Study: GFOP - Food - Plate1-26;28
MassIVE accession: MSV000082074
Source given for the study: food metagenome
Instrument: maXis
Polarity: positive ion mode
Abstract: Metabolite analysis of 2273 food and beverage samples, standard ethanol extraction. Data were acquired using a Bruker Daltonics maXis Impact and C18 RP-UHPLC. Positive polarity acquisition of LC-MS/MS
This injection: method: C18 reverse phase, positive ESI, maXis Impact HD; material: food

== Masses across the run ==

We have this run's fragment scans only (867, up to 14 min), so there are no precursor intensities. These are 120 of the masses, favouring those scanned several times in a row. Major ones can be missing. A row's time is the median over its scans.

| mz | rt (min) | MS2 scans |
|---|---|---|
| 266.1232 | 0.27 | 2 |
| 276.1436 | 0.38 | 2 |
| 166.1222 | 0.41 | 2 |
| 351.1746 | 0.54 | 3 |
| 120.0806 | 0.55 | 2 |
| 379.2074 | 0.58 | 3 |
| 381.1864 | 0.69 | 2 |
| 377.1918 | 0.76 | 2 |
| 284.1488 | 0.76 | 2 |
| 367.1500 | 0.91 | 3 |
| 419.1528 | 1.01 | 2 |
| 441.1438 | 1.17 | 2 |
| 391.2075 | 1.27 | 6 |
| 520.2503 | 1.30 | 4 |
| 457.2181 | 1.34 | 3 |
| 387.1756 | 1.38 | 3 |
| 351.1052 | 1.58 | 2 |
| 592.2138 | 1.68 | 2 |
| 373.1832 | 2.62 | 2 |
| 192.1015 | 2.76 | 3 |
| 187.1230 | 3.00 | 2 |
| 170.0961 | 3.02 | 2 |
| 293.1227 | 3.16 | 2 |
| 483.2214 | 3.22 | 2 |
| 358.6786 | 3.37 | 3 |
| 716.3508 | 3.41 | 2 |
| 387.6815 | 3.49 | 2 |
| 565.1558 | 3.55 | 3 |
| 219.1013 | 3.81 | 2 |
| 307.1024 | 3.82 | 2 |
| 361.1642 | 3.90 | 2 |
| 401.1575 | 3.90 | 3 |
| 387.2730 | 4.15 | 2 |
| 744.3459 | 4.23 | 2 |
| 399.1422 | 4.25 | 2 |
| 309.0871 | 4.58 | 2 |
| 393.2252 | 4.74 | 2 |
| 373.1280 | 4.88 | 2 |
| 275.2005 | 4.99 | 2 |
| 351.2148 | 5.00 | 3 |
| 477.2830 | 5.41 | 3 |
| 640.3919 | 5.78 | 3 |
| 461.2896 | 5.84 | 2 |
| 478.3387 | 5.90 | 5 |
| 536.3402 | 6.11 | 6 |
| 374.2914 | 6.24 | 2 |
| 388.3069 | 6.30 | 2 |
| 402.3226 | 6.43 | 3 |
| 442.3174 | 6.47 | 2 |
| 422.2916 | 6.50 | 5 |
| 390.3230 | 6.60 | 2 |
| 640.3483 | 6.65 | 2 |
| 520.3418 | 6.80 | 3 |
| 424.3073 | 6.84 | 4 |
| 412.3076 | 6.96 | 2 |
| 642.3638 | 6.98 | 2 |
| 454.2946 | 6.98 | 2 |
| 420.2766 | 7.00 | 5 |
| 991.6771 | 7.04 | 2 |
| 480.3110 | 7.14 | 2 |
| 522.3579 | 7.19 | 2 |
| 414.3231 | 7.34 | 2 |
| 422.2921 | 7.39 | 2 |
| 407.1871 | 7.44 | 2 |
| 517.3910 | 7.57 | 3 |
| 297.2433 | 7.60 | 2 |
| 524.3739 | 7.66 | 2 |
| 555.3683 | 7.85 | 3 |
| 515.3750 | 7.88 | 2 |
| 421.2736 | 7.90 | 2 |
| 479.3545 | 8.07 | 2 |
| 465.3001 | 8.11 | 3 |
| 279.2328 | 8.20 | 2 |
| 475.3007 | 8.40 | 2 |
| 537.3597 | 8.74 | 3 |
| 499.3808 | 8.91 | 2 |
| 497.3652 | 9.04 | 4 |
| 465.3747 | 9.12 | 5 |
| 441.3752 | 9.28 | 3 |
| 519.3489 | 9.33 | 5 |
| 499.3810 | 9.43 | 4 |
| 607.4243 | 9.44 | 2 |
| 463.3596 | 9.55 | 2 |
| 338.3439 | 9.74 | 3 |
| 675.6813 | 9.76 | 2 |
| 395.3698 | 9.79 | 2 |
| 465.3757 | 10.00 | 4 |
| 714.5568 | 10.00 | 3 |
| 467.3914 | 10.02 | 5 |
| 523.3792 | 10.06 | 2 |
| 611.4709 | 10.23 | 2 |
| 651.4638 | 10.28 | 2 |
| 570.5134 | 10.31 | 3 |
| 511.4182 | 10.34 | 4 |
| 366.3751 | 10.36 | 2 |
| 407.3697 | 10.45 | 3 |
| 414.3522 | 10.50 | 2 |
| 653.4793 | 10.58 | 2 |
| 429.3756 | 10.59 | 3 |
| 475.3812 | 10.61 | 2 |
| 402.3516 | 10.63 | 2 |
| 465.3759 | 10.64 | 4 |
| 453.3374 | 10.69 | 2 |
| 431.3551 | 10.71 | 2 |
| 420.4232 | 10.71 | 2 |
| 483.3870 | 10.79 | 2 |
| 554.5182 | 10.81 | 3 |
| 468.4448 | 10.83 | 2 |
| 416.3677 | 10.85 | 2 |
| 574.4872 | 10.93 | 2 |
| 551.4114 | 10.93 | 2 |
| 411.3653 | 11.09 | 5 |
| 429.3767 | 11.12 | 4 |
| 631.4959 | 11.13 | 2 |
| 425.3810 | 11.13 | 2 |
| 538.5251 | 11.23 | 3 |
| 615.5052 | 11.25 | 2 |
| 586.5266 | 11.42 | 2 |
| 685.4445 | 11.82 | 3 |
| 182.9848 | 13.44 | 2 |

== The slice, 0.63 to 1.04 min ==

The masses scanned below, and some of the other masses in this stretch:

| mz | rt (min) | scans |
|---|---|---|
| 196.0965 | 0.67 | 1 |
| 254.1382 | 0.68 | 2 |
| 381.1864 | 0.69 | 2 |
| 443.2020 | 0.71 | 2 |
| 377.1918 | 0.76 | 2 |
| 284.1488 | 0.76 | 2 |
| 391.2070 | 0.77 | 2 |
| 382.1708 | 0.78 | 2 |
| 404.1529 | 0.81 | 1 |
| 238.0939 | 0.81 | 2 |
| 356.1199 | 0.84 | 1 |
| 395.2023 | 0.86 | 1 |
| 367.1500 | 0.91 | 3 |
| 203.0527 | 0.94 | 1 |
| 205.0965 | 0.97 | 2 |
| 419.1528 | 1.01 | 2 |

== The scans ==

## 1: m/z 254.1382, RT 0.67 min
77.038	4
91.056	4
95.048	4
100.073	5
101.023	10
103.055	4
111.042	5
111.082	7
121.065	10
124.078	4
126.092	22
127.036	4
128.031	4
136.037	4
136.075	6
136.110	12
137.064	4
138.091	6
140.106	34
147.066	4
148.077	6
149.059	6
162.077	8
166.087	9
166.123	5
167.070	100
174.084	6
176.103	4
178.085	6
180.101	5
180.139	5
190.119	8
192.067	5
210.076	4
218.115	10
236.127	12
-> Likely formula C13H19NO4 ([M+H]+, ion C13H20NO4+). Estimated probability 0.88.

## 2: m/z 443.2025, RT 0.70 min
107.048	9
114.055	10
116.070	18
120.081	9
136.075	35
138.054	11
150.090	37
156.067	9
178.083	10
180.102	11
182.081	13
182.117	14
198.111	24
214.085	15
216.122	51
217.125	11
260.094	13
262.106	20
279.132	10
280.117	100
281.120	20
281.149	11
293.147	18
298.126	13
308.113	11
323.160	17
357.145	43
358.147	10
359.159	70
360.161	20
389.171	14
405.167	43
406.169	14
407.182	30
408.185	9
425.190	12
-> Best ion formula, uncertain: C20H31N2O9+. Estimated probability 0.72.
Candidates for C20H30N2O9 [M+H]+, with the chance of each:
  6% CC(C)C(NC(=O)C(Cc1ccc(O)cc1)NCC(=O)C(O)C(O)C(O)CO)C(=O)O (in silico)
  5% CC(C)C(NC(=O)C(Cc1ccc(O)cc1)NCC1(O)OC(CO)C(O)C1O)C(=O)O (in silico)
  89% not listed

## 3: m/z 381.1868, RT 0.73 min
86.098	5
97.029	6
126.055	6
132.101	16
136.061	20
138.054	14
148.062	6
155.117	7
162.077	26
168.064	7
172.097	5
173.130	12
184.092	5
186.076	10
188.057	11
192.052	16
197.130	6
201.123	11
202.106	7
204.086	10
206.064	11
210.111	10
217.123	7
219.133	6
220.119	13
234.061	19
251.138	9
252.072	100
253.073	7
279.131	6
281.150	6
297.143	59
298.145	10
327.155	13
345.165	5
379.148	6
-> Likely formula C15H28N2O9 ([M+H]+, ion C15H29N2O9+). A better scan would help confirm this. Estimated probability 0.78.

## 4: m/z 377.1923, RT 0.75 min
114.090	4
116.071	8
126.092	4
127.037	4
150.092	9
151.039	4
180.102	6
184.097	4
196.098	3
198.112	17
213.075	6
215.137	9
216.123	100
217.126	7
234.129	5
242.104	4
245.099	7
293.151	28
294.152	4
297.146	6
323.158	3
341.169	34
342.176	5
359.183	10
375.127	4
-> Likely formula C16H28N2O8 ([M+H]+, ion C16H29N2O8+). Estimated probability 0.97. Class: Carboxylic acids and derivatives.
Candidates for C16H28N2O8 [M+H]+, with the chance of each:
  14% CC(C)C(NCC(=O)C(O)C(O)C(O)CO)C(=O)N1CCCC1C(=O)O (in silico)
  86% not listed

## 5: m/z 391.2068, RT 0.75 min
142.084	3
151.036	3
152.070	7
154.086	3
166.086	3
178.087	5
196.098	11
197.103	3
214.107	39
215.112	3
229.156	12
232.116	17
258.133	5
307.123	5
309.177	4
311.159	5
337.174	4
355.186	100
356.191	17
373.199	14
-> Likely formula C17H30N2O8 ([M+H]+, ion C17H31N2O8+). A better scan would help confirm this. Estimated probability 0.77.

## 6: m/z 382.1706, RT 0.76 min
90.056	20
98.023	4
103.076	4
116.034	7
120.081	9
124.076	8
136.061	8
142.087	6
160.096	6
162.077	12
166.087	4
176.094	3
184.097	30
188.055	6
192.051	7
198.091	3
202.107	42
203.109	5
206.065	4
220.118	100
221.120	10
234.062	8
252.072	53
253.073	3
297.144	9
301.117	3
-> Tentatively CC(C)(COC1OC(CO)C(O)C(O)C1O)C(O)C(=O)NCCC(=O)O or a related isomer (C15H27NO10, [M+H]+). Estimated probability 0.54. Class: Fatty Acyls.
Candidates for C15H27NO10 [M+H]+, with the chance of each:
  23% CC(C)(COC1OC(CO)C(O)C(O)C1O)C(O)C(=O)NCCC(=O)O
  77% not listed

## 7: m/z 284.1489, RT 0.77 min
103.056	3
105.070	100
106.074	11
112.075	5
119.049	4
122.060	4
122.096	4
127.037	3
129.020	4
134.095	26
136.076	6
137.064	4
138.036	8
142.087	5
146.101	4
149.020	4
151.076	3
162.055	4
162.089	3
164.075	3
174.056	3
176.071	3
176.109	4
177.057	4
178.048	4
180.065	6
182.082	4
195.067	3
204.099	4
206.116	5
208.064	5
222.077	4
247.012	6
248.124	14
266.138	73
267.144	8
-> Likely formula C14H21NO5 ([M+H]+, ion C14H22NO5+). Estimated probability 0.94.
Candidates for C14H21NO5 [M+H]+, with the chance of each:
  14% 3,4,5,6-tetrahydroxy-2-(2-phenylethylamino)hexanal, O=CC(NCCc1ccccc1)C(O)C(O)C(O)CO
  5% OCC1OC(O)(CNCCc2ccccc2)C(O)C1O (in silico)
  5% OC1COC(O)(CNCCc2ccccc2)C(O)C1O (in silico)
  3% OCC1(O)OC(CNCCc2ccccc2)C(O)C1O
  73% not listed

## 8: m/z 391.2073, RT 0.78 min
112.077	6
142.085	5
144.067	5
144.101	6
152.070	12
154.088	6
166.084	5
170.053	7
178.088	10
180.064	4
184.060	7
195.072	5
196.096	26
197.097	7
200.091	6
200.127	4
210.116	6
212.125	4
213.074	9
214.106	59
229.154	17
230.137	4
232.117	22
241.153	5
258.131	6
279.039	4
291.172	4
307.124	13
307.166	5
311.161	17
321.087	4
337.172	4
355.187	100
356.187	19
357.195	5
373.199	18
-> Likely formula C17H30N2O8 ([M+H]+, ion C17H31N2O8+). A better scan would help confirm this. Estimated probability 0.77.

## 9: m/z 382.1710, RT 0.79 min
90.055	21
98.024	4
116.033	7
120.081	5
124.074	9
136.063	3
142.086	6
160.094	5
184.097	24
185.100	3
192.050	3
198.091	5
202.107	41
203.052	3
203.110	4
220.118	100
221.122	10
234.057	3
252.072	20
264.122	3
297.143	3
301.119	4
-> Tentatively CC(C)(COC1OC(CO)C(O)C(O)C1O)C(O)C(=O)NCCC(=O)O or a related isomer (C15H27NO10, [M+H]+). Estimated probability 0.55. Class: Fatty Acyls.
Candidates for C15H27NO10 [M+H]+, with the chance of each:
  24% CC(C)(COC1OC(CO)C(O)C(O)C1O)C(O)C(=O)NCCC(=O)O
  76% not listed

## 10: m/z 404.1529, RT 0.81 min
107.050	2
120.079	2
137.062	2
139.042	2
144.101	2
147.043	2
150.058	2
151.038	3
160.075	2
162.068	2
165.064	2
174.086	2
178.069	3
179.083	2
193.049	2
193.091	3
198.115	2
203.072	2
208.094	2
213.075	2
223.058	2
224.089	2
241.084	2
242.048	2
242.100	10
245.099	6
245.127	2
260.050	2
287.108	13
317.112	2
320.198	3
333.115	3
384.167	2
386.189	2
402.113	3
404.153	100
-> Appears at about the same time as scan 6, and together they fit one molecule, C15H27NO10, as [M+H]+ there and [M+Na]+ here. The ion is then C15H27NNaO10+.
Candidates for C15H27NO10 [M+Na]+, with the chance of each:
  15% CC(C)(COC1OC(CO)C(O)C(O)C1O)C(O)C(=O)NCCC(=O)O
  85% not listed

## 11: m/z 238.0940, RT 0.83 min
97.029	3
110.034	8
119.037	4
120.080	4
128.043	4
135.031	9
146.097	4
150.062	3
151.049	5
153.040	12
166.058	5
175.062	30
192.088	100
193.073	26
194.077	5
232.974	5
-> The ion is C9H12N5O3+. Estimated probability 1.00. Class: Imidazopyrimidines.

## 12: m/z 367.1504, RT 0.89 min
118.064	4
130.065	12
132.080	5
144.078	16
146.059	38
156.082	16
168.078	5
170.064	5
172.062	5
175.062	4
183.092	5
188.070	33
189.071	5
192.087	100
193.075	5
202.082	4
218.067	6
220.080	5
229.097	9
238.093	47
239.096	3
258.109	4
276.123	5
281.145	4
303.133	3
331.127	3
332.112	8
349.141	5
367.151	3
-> [M+H]+ of C17H22N2O7; best candidate, uncertain: 1-beta-D-Glucopyranosyl-L-tryptophan, NC(Cc1cn(C2OC(CO)C(O)C(O)C2O)c2ccccc12)C(=O)O. Estimated probability 0.65. Class: Nucleoside and nucleotide analogues.
Candidates for C17H22N2O7 [M+H]+, with the chance of each:
  65% 1-beta-D-Glucopyranosyl-L-tryptophan, NC(Cc1cn(C2OC(CO)C(O)C(O)C2O)c2ccccc12)C(=O)O
  9% Tryptophan 2-C-mannoside, NC(Cc1c(C2OC(CO)C(O)C(O)C2O)[nH]c2ccccc12)C(=O)O
  26% not listed

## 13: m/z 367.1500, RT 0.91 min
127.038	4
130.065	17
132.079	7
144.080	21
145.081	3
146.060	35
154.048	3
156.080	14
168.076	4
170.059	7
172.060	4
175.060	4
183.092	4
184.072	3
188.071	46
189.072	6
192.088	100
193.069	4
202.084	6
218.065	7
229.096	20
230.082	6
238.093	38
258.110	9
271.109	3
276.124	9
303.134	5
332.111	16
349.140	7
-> [M+H]+ of C17H22N2O7; best candidate, uncertain: 1-beta-D-Glucopyranosyl-L-tryptophan, NC(Cc1cn(C2OC(CO)C(O)C(O)C2O)c2ccccc12)C(=O)O. Estimated probability 0.67. Class: Nucleoside and nucleotide analogues.
Candidates for C17H22N2O7 [M+H]+, with the chance of each:
  67% 1-beta-D-Glucopyranosyl-L-tryptophan, NC(Cc1cn(C2OC(CO)C(O)C(O)C2O)c2ccccc12)C(=O)O
  9% Tryptophan 2-C-mannoside, NC(Cc1c(C2OC(CO)C(O)C(O)C2O)[nH]c2ccccc12)C(=O)O
  24% not listed

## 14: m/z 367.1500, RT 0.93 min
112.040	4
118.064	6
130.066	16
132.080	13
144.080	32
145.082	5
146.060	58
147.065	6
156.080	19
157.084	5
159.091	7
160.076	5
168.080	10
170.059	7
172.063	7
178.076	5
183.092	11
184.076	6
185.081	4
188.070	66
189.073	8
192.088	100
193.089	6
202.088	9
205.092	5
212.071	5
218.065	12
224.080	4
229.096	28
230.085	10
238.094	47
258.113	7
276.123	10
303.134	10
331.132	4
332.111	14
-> [M+H]+ of C17H22N2O7; best candidate, uncertain: 1-beta-D-Glucopyranosyl-L-tryptophan, NC(Cc1cn(C2OC(CO)C(O)C(O)C2O)c2ccccc12)C(=O)O. Estimated probability 0.68. Class: Nucleoside and nucleotide analogues.
Candidates for C17H22N2O7 [M+H]+, with the chance of each:
  68% 1-beta-D-Glucopyranosyl-L-tryptophan, NC(Cc1cn(C2OC(CO)C(O)C(O)C2O)c2ccccc12)C(=O)O
  9% Tryptophan 2-C-mannoside, NC(Cc1c(C2OC(CO)C(O)C(O)C2O)[nH]c2ccccc12)C(=O)O
  23% not listed

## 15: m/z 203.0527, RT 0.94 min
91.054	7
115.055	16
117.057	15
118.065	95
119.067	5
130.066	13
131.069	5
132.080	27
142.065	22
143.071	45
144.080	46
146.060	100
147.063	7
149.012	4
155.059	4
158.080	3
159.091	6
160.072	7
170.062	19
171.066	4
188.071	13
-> Best ion formula, uncertain: C8H11O6+. A better scan would help confirm this. Some main peaks are unassigned, so the spectrum may be mixed.

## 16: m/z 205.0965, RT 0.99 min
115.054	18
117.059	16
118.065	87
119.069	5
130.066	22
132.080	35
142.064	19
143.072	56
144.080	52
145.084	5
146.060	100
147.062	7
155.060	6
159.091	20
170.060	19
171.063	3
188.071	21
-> Tryptophan, C11H12N2O2, [M+H]+, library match (level 2). SMILES NC(Cc1c[nH]c2ccccc12)C(=O)O. (Organoheterocyclic compounds > Indoles and derivatives)

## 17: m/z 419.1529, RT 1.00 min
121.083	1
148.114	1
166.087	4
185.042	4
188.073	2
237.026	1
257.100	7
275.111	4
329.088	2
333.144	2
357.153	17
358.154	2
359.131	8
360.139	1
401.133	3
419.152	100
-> Likely formula C16H28O11 ([M+Na]+, ion C16H28NaO11+). Estimated probability 0.90.

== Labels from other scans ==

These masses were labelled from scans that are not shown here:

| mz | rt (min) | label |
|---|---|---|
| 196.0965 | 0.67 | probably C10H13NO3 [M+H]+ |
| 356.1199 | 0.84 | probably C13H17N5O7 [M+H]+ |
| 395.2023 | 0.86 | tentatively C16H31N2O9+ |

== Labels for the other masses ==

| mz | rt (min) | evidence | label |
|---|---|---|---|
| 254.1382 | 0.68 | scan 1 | probably C13H19NO4 [M+H]+ |
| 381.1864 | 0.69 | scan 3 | probably C15H28N2O9 [M+H]+ |
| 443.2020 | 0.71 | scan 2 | tentatively C20H31N2O9+ |
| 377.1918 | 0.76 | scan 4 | probably C16H28N2O8 [M+H]+ |
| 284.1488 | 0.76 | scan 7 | probably C14H21NO5 [M+H]+ |
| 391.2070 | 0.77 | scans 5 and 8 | probably C17H30N2O8 [M+H]+ |
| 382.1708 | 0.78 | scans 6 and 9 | tentatively CC(C)(COC1OC(CO)C(O)C(O)C1O)C(O)C(=O)NCCC(=O)O or an isomer, C15H27NO10 [M+H]+ |
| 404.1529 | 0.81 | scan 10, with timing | probably [M+Na]+ of the molecule that gives 382.1708 (C15H27NO10) |
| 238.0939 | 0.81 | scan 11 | C9H12N5O3+ |
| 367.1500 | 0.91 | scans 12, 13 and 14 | tentatively 1-beta-D-Glucopyranosyl-L-tryptophan, C17H22N2O7 [M+H]+ |
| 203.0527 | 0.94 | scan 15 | tentatively C8H11O6+ (the spectrum may be mixed) |
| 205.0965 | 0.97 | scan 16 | putatively Tryptophan, C11H12N2O2 [M+H]+ |
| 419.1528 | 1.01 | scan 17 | probably C16H28O11 [M+Na]+ |

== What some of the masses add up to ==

- At 0.78 min, 2 masses probably come from one molecule, tentatively CC(C)(COC1OC(CO)C(O)C(O)C1O)C(O)C(=O)NCCC(=O)O or an isomer (C15H27NO10): 382.1708 [M+H]+ and 404.1529 [M+Na]+.